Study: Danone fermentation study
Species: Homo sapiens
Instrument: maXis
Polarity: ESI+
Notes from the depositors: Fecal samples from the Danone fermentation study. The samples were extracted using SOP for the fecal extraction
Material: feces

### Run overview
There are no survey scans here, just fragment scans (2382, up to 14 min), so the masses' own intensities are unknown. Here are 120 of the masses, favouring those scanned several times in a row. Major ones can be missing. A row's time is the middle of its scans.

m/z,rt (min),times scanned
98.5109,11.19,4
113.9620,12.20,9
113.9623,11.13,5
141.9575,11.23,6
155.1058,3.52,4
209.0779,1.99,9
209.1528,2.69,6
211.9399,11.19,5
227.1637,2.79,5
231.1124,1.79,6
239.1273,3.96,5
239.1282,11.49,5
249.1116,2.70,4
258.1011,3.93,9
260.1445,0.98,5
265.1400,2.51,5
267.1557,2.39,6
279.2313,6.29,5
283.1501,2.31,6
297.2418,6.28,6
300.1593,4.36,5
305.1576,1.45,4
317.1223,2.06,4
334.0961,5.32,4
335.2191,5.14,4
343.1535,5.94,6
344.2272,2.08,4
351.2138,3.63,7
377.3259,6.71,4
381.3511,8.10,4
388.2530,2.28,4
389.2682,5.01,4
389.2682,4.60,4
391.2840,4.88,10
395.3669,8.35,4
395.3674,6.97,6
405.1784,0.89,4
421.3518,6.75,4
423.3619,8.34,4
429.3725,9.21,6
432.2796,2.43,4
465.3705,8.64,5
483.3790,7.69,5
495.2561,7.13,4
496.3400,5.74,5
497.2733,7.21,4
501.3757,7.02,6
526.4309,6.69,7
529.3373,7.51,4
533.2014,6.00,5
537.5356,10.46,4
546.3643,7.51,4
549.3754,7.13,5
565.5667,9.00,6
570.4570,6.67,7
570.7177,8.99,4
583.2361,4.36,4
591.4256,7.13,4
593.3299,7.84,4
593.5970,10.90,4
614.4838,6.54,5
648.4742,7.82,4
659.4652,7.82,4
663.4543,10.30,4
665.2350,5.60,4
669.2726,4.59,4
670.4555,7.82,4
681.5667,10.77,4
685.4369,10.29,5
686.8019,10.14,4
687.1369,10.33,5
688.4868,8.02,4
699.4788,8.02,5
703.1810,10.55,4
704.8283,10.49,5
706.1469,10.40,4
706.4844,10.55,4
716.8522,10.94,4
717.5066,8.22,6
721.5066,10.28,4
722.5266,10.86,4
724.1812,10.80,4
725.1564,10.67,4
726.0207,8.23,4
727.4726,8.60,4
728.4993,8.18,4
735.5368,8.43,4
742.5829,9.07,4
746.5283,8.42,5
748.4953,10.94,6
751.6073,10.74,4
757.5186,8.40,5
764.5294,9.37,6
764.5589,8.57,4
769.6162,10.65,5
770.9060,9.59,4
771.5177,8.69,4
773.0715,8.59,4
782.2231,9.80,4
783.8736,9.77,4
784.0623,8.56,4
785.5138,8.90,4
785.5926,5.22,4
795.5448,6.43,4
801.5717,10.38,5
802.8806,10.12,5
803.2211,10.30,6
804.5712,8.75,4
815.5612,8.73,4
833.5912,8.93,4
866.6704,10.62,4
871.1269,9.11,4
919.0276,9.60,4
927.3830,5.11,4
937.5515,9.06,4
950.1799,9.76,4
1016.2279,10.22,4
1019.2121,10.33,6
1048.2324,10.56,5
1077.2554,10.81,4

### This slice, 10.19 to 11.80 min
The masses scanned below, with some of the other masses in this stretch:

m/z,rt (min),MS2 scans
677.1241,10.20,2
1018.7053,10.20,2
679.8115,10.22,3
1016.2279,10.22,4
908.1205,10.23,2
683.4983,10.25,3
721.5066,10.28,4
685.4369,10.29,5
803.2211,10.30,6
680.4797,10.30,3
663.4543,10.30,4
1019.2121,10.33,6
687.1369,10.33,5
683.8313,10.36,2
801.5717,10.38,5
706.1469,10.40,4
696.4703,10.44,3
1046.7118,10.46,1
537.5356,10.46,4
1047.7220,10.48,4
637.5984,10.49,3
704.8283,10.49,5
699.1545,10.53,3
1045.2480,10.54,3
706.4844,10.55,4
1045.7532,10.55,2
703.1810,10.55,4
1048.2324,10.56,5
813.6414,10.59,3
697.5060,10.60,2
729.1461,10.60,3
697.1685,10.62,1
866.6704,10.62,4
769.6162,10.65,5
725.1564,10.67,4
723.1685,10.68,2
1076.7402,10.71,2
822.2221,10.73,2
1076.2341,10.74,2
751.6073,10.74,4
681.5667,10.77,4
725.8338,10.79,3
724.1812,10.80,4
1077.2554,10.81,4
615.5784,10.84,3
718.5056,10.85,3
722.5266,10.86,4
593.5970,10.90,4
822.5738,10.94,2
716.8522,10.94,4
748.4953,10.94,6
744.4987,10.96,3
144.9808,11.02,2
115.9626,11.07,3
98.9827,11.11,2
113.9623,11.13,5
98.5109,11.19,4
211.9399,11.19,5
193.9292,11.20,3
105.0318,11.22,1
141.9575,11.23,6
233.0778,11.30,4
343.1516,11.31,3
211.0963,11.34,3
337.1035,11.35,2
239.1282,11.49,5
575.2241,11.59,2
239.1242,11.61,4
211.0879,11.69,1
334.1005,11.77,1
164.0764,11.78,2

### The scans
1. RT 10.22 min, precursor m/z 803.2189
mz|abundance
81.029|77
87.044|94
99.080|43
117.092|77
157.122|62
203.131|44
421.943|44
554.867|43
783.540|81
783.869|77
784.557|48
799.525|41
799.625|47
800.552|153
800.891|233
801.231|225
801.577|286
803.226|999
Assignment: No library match. No confident formula. Small ions: 99.080 C6H11O+, 87.044 C4H7O2+.

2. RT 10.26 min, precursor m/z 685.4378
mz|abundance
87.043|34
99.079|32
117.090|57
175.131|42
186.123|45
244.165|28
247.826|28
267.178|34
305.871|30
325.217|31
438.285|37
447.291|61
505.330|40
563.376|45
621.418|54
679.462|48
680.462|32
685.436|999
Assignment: Best ion formula, uncertain: C42H63NaO4P+. Another ion of the same compound would help confirm this.

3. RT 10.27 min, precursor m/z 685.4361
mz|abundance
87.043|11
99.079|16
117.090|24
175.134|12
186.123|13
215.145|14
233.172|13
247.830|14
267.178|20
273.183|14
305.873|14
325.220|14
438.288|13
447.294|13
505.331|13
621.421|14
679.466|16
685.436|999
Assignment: Best ion formula, uncertain: C42H63NaO4P+. Another ion of the same compound would help confirm this.

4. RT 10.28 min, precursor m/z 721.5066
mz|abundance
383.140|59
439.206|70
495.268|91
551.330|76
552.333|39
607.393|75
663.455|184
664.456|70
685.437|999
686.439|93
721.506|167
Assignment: Best ion formula, uncertain: C44H70N2O4P+. Another ion of the same compound would help confirm this. Much of the strong signal is not assigned to this ion.

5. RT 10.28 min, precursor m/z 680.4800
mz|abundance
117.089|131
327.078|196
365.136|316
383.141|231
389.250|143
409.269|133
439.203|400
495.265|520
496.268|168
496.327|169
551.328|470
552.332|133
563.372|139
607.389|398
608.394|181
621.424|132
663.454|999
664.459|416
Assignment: Likely Tris(2,4-di-tert-butylphenyl)phosphate, CC(C)(C)c1ccc(OP(=O)(Oc2ccc(C(C)(C)C)cc2C(C)(C)C)Oc2ccc(C(C)(C)C)cc2C(C)(C)C)c(C(C)(C)C)c1 (C42H63O4P, [M+NH4]+). (p = 0.79).
Fragment ions: 663.454 = C42H64O4P+ (loss of NH3); 607.389 = C38H56O4P+ (loss of C4H11N); 551.328 = C34H48O4P+; 495.265 = C30H40O4P+; 439.203 = C26H32O4P+
Structure candidates for C42H63O4P [M+NH4]+, most likely first: Tris(2,4-di-tert-butylphenyl)phosphate, CC(C)(C)c1ccc(OP(=O)(Oc2ccc(C(C)(C)C)cc2C(C)(C)C)Oc2ccc(C(C)(C)C)cc2C(C)(C)C)c(C(C)(C)C)c1, p=79%; other, p=21%

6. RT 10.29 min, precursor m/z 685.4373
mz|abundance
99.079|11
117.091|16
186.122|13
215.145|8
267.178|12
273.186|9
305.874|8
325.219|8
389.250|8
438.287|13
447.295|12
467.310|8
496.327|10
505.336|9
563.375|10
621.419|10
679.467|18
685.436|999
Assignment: Comes out with scan 5, and together they fit one molecule, C42H63O4P, as [M+NH4]+ there and [M+Na]+ here. So this ion is probably C42H63NaO4P+.

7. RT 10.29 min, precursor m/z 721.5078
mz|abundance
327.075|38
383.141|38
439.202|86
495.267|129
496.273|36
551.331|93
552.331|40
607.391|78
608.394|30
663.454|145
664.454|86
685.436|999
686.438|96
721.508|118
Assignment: Best ion formula, uncertain: C44H70N2O4P+. Another ion of the same compound would help confirm this. Much of the strong signal is not assigned to this ion.

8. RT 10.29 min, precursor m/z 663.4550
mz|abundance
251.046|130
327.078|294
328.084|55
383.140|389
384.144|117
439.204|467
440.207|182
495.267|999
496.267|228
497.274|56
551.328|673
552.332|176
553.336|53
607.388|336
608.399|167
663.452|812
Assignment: Appears at about the same time as scan 5, and together they fit one molecule, C42H63O4P, as [M+NH4]+ there and [M+H]+ here. Level 2: Tris(2,4-di-tert-butylphenyl)phosphate | C42H63O4P | [M+H]+ | CC(C)(C)c1ccc(OP(=O)(Oc2ccc(C(C)(C)C)cc2C(C)(C)C)Oc2ccc(C(C)(C)C)cc2C(C)(C)C)c(C(C)(C)C)c1.
Fragment ions: 663.452 = C42H64O4P+ (precursor); 608.399 = C38H57O4P+•; 607.388 = C38H56O4P+ (loss of C4H8); 551.328 = C34H48O4P+; 383.140 = C22H24O4P+

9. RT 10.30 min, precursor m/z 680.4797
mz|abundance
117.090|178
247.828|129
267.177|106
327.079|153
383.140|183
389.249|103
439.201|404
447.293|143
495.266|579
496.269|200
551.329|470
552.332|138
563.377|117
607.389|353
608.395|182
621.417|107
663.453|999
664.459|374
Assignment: Likely Tris(2,4-di-tert-butylphenyl)phosphate, CC(C)(C)c1ccc(OP(=O)(Oc2ccc(C(C)(C)C)cc2C(C)(C)C)Oc2ccc(C(C)(C)C)cc2C(C)(C)C)c(C(C)(C)C)c1 (C42H63O4P, [M+NH4]+). (p = 0.77).
Fragment ions: 663.453 = C42H64O4P+ (loss of NH3); 608.395 = C38H57O4P+•; 607.389 = C38H56O4P+ (loss of C4H11N); 495.266 = C30H40O4P+; 439.201 = C26H32O4P+; 383.140 = C22H24O4P+
Structure candidates for C42H63O4P [M+NH4]+, most likely first: Tris(2,4-di-tert-butylphenyl)phosphate, CC(C)(C)c1ccc(OP(=O)(Oc2ccc(C(C)(C)C)cc2C(C)(C)C)Oc2ccc(C(C)(C)C)cc2C(C)(C)C)c(C(C)(C)C)c1, p=77%; other, p=23%

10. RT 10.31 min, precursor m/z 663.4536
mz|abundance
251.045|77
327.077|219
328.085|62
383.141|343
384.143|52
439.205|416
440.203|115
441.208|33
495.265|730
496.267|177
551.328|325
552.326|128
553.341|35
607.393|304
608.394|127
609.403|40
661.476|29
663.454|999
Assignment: Appears at about the same time as scan 5, and the two masses fit one molecule, C42H63O4P, as [M+NH4]+ there and [M+H]+ here. C42H63O4P, seen as [M+H]+. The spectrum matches Tris(2,4-di-tert-butylphenyl)phosphate, c1cc(OP(=O)(Oc2ccc(C(C)(C)C)cc2C(C)(C)C)Oc2ccc(C(C)(C)C)cc2C(C)(C)C)c(C(C)(C)C)cc1C(C)(C)C (MSI level 2).
Fragment ions: 663.454 = C42H64O4P+ (precursor); 609.403 = C38H58O4P+ (loss of C4H6); 551.328 = C34H48O4P+; 495.265 = C30H40O4P+; 327.077 = C18H16O4P+

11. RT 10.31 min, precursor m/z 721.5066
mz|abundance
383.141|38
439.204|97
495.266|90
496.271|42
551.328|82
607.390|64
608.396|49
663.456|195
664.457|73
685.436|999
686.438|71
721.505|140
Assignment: Best ion formula, uncertain: C44H70N2O4P+. Another ion of the same compound would help confirm this. Much of the strong signal is not assigned to this ion.

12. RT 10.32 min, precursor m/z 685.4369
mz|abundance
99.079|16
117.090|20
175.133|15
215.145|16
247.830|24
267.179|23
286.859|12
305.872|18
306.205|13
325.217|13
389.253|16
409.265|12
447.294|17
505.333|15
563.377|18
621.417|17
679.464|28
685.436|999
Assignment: Elutes with scan 5, and the two masses fit one molecule, C42H63O4P, as [M+NH4]+ there and [M+Na]+ here. So this ion is probably C42H63NaO4P+.

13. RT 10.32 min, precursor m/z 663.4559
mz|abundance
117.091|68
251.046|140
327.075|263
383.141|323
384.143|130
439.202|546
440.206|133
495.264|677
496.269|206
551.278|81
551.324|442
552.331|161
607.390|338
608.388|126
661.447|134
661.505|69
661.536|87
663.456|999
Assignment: Elutes with scan 5, and together they fit one molecule, C42H63O4P, as [M+NH4]+ there and [M+H]+ here. Going by this scan only: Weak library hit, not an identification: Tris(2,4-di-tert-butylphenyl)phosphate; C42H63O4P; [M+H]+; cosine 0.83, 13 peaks. No confident formula. Neutral losses: C4H8 to 607.390. Small ions: 117.091 C6H13O2+.

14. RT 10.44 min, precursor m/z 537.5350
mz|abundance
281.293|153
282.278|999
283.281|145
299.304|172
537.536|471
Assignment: Tentatively N-[2-(hexadecanoylamino)ethyl]hexadecanamide, CCCCCCCCCCCCCCCC(=O)NCCNC(=O)CCCCCCCCCCCCCCC or a related isomer (C34H68N2O2, [M+H]+). (p = 0.67).
Fragment ions: 537.536 = C34H69N2O2+ (precursor); 299.304 = C18H39N2O+; 282.278 = C18H36NO+; 281.293 = C18H37N2+

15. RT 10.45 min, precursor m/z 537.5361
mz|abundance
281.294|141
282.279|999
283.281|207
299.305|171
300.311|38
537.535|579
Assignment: Tentatively N-[2-(hexadecanoylamino)ethyl]hexadecanamide, CCCCCCCCCCCCCCCC(=O)NCCNC(=O)CCCCCCCCCCCCCCC or a related isomer (C34H68N2O2, [M+H]+). (p = 0.68). Likely class: Fatty Acyls.
Fragment ions: 537.535 = C34H69N2O2+ (precursor); 299.305 = C18H39N2O+; 282.279 = C18H36NO+; 281.294 = C18H37N2+

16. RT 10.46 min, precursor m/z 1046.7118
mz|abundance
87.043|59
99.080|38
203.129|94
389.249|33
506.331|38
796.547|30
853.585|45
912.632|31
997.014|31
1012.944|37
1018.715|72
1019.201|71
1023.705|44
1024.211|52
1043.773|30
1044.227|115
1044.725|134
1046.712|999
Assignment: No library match. No confident formula. Neutral losses: CO to 1018.715. Small ions: 87.043 C4H7O2+.

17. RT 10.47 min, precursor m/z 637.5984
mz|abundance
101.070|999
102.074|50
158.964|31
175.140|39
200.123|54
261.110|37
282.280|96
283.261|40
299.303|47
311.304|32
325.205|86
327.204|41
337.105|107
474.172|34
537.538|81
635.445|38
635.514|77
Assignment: Reads as inorganic or metal-containing ion. This scan alone may not settle the call. (p = 0.78)

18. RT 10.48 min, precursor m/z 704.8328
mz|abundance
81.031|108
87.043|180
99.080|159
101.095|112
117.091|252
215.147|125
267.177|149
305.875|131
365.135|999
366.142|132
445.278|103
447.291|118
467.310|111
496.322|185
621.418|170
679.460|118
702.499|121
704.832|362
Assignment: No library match. No confident formula. Small ions: 117.091 C6H13O2+, 101.095 C6H13O+, 99.080 C6H11O+.

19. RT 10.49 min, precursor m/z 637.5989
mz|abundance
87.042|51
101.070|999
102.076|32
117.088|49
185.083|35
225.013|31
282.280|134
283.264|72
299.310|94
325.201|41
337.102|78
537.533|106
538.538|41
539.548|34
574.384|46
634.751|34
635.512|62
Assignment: Reads as inorganic or metal-containing ion. This scan alone may not settle the call. (p = 0.78)

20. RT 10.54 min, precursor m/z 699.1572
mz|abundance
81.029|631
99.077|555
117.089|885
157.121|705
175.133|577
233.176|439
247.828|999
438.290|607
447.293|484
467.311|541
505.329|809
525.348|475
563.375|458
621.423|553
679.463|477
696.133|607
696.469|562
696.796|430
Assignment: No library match. No confident formula. Small ions: 157.121 C9H17O2+.

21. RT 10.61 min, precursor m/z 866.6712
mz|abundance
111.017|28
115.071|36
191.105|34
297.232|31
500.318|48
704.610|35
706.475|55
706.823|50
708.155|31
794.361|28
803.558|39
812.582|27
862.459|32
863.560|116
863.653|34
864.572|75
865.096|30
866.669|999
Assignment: Best ion formula, uncertain: C48H93NNaO10+. Another ion of the same compound would help confirm this.

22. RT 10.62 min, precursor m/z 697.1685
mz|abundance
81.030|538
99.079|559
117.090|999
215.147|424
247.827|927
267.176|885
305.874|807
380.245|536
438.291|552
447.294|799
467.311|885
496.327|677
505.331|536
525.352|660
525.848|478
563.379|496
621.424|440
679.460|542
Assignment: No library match. No confident formula. Small ions: 117.090 C6H13O2+.

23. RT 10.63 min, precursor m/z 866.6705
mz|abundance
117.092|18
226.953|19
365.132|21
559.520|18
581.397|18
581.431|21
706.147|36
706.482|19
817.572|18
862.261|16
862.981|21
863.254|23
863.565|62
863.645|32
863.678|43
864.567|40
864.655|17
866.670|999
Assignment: Best ion formula, uncertain: C48H93NNaO10+. Another ion of the same compound would help confirm this.

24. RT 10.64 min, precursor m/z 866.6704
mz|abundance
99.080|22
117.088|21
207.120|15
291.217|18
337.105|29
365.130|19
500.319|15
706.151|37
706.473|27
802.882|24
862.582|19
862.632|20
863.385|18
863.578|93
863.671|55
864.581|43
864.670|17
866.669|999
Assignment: Best ion formula, uncertain: C48H93NNaO10+. Another ion of the same compound would help confirm this.

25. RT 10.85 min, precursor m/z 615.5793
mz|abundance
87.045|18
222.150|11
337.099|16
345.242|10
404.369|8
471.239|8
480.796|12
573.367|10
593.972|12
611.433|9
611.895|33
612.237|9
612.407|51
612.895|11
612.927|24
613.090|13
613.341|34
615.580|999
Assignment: Best ion formula, uncertain: C38H76N2NaO2+. Another ion of the same compound would help confirm this.

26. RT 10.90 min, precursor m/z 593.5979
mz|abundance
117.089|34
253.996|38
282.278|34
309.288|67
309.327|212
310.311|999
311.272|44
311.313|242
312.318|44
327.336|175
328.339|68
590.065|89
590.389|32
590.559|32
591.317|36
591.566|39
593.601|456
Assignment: Best ion formula, uncertain: C38H77N2O2+. This scan alone may not settle the call.

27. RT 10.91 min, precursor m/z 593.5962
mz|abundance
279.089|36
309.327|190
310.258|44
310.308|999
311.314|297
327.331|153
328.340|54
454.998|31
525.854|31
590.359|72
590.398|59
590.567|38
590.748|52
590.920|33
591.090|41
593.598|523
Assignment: Tentatively CCCCCCCCCCCCCCCCCC(=O)NCCNC(=O)CCCCCCCCCCCCCCCCC or a related isomer (C38H76N2O2, [M+H]+). This scan alone may not settle the call. (p = 0.62).
Fragment ions: 593.598 = C38H77N2O2+ (precursor); 310.308 = C20H40NO+

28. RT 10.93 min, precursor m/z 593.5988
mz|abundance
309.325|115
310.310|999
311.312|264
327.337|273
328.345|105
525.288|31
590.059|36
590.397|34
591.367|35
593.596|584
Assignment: Tentatively CCCCCCCCCCCCCCCCCC(=O)NCCNC(=O)CCCCCCCCCCCCCCCCC or a related isomer (C38H76N2O2, [M+H]+). This scan alone may not settle the call. (p = 0.63).
Fragment ions: 593.596 = C38H77N2O2+ (precursor); 310.310 = C20H40NO+; 309.325 = C20H41N2+

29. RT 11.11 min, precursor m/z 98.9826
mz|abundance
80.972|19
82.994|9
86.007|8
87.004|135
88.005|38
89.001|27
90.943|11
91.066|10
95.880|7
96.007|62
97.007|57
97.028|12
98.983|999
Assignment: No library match. No confident formula. Neutral losses: H2O to 80.972.

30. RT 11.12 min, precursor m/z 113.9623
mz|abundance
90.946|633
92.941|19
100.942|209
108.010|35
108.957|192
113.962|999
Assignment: Reads as inorganic or metal-containing ion. (p = 0.80)

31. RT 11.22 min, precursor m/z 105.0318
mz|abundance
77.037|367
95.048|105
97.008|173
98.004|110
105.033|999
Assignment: Best ion formula, uncertain: C7H5O+.

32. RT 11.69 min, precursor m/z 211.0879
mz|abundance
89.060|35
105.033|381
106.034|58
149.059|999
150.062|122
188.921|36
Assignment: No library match. Ranked ion formulas (unconfirmed): C11H16O2P+ 0.21.

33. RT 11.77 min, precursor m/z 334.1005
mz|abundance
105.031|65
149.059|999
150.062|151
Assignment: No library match. Ranked ion formulas (unconfirmed): C13H17N3NaO6+ 0.17.

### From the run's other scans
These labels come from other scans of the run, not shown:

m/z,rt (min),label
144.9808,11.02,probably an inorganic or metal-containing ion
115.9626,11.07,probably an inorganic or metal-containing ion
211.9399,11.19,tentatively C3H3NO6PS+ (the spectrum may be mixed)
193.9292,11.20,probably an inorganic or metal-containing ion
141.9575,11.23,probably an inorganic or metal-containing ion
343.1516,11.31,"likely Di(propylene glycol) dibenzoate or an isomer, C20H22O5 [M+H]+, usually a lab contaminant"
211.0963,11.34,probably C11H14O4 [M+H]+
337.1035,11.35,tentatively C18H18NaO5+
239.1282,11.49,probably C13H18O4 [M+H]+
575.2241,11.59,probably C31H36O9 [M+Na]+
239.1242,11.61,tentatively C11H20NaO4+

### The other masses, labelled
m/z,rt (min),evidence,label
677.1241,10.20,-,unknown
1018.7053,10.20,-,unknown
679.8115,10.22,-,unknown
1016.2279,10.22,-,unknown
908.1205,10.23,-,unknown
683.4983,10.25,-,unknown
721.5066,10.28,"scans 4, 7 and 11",tentatively C44H70N2O4P+ (the spectrum may be mixed)
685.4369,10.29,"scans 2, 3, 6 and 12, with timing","probably [M+Na]+ of the molecule that gives 663.4543 (putatively Tris(2,4-di-tert-butylphenyl)phosphate), usually a lab contaminant"
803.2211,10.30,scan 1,unknown
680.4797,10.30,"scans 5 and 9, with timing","probably [M+NH4]+ of the molecule that gives 663.4543 (putatively Tris(2,4-di-tert-butylphenyl)phosphate), usually a lab contaminant"
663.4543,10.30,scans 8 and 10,"putatively Tris(2,4-di-tert-butylphenyl)phosphate, C42H63O4P [M+H]+, usually a lab contaminant"
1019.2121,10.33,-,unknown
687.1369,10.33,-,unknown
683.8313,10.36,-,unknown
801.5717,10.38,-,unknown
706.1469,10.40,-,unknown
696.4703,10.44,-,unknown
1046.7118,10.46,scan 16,unknown
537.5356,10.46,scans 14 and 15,"tentatively N-[2-(hexadecanoylamino)ethyl]hexadecanamide or an isomer, C34H68N2O2 [M+H]+, usually a lab contaminant"
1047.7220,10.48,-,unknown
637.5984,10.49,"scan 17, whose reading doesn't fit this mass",unknown
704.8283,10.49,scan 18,unknown
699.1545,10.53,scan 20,unknown
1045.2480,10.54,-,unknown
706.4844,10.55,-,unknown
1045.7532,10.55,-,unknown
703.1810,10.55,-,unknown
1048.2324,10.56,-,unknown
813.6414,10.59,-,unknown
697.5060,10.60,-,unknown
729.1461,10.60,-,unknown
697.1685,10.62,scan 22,unknown
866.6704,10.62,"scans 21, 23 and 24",tentatively C48H93NNaO10+
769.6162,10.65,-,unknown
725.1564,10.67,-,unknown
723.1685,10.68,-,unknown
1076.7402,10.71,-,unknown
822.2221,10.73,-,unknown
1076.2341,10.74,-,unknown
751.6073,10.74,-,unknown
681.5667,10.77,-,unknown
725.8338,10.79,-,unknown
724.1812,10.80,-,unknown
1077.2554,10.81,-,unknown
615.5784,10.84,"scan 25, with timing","probably [M+Na]+ of the molecule that gives 593.5970 (C38H76N2O2), usually a lab contaminant"
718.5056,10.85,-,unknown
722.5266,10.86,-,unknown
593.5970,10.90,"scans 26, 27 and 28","tentatively CCCCCCCCCCCCCCCCCC(=O)NCCNC(=O)CCCCCCCCCCCCCCCCC or an isomer, C38H76N2O2 [M+H]+, usually a lab contaminant"
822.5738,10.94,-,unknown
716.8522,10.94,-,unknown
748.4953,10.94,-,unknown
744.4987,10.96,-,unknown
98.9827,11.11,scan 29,unknown
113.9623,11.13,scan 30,probably an inorganic or metal-containing ion
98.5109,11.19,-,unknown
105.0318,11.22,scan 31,tentatively C7H5O+
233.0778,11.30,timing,probably [M+Na]+ of the molecule that gives 211.0963 (C11H14O4)
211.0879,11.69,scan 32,unknown
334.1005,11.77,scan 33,unknown
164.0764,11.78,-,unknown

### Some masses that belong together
- At 10.30 min, 3 masses probably come from one molecule, putatively Tris(2,4-di-tert-butylphenyl)phosphate (C42H63O4P), usually a lab contaminant: 663.4543 [M+H]+, 685.4369 [M+Na]+ and 680.4797 [M+NH4]+.
- At 10.90 min, 2 masses probably come from one molecule, tentatively CCCCCCCCCCCCCCCCCC(=O)NCCNC(=O)CCCCCCCCCCCCCCCCC or an isomer (C38H76N2O2), usually a lab contaminant: 593.5970 [M+H]+ and 615.5784 [M+Na]+.
- At 11.34 min, 2 masses probably come from one molecule, C11H14O4: 211.0963 [M+H]+ and 233.0778 [M+Na]+.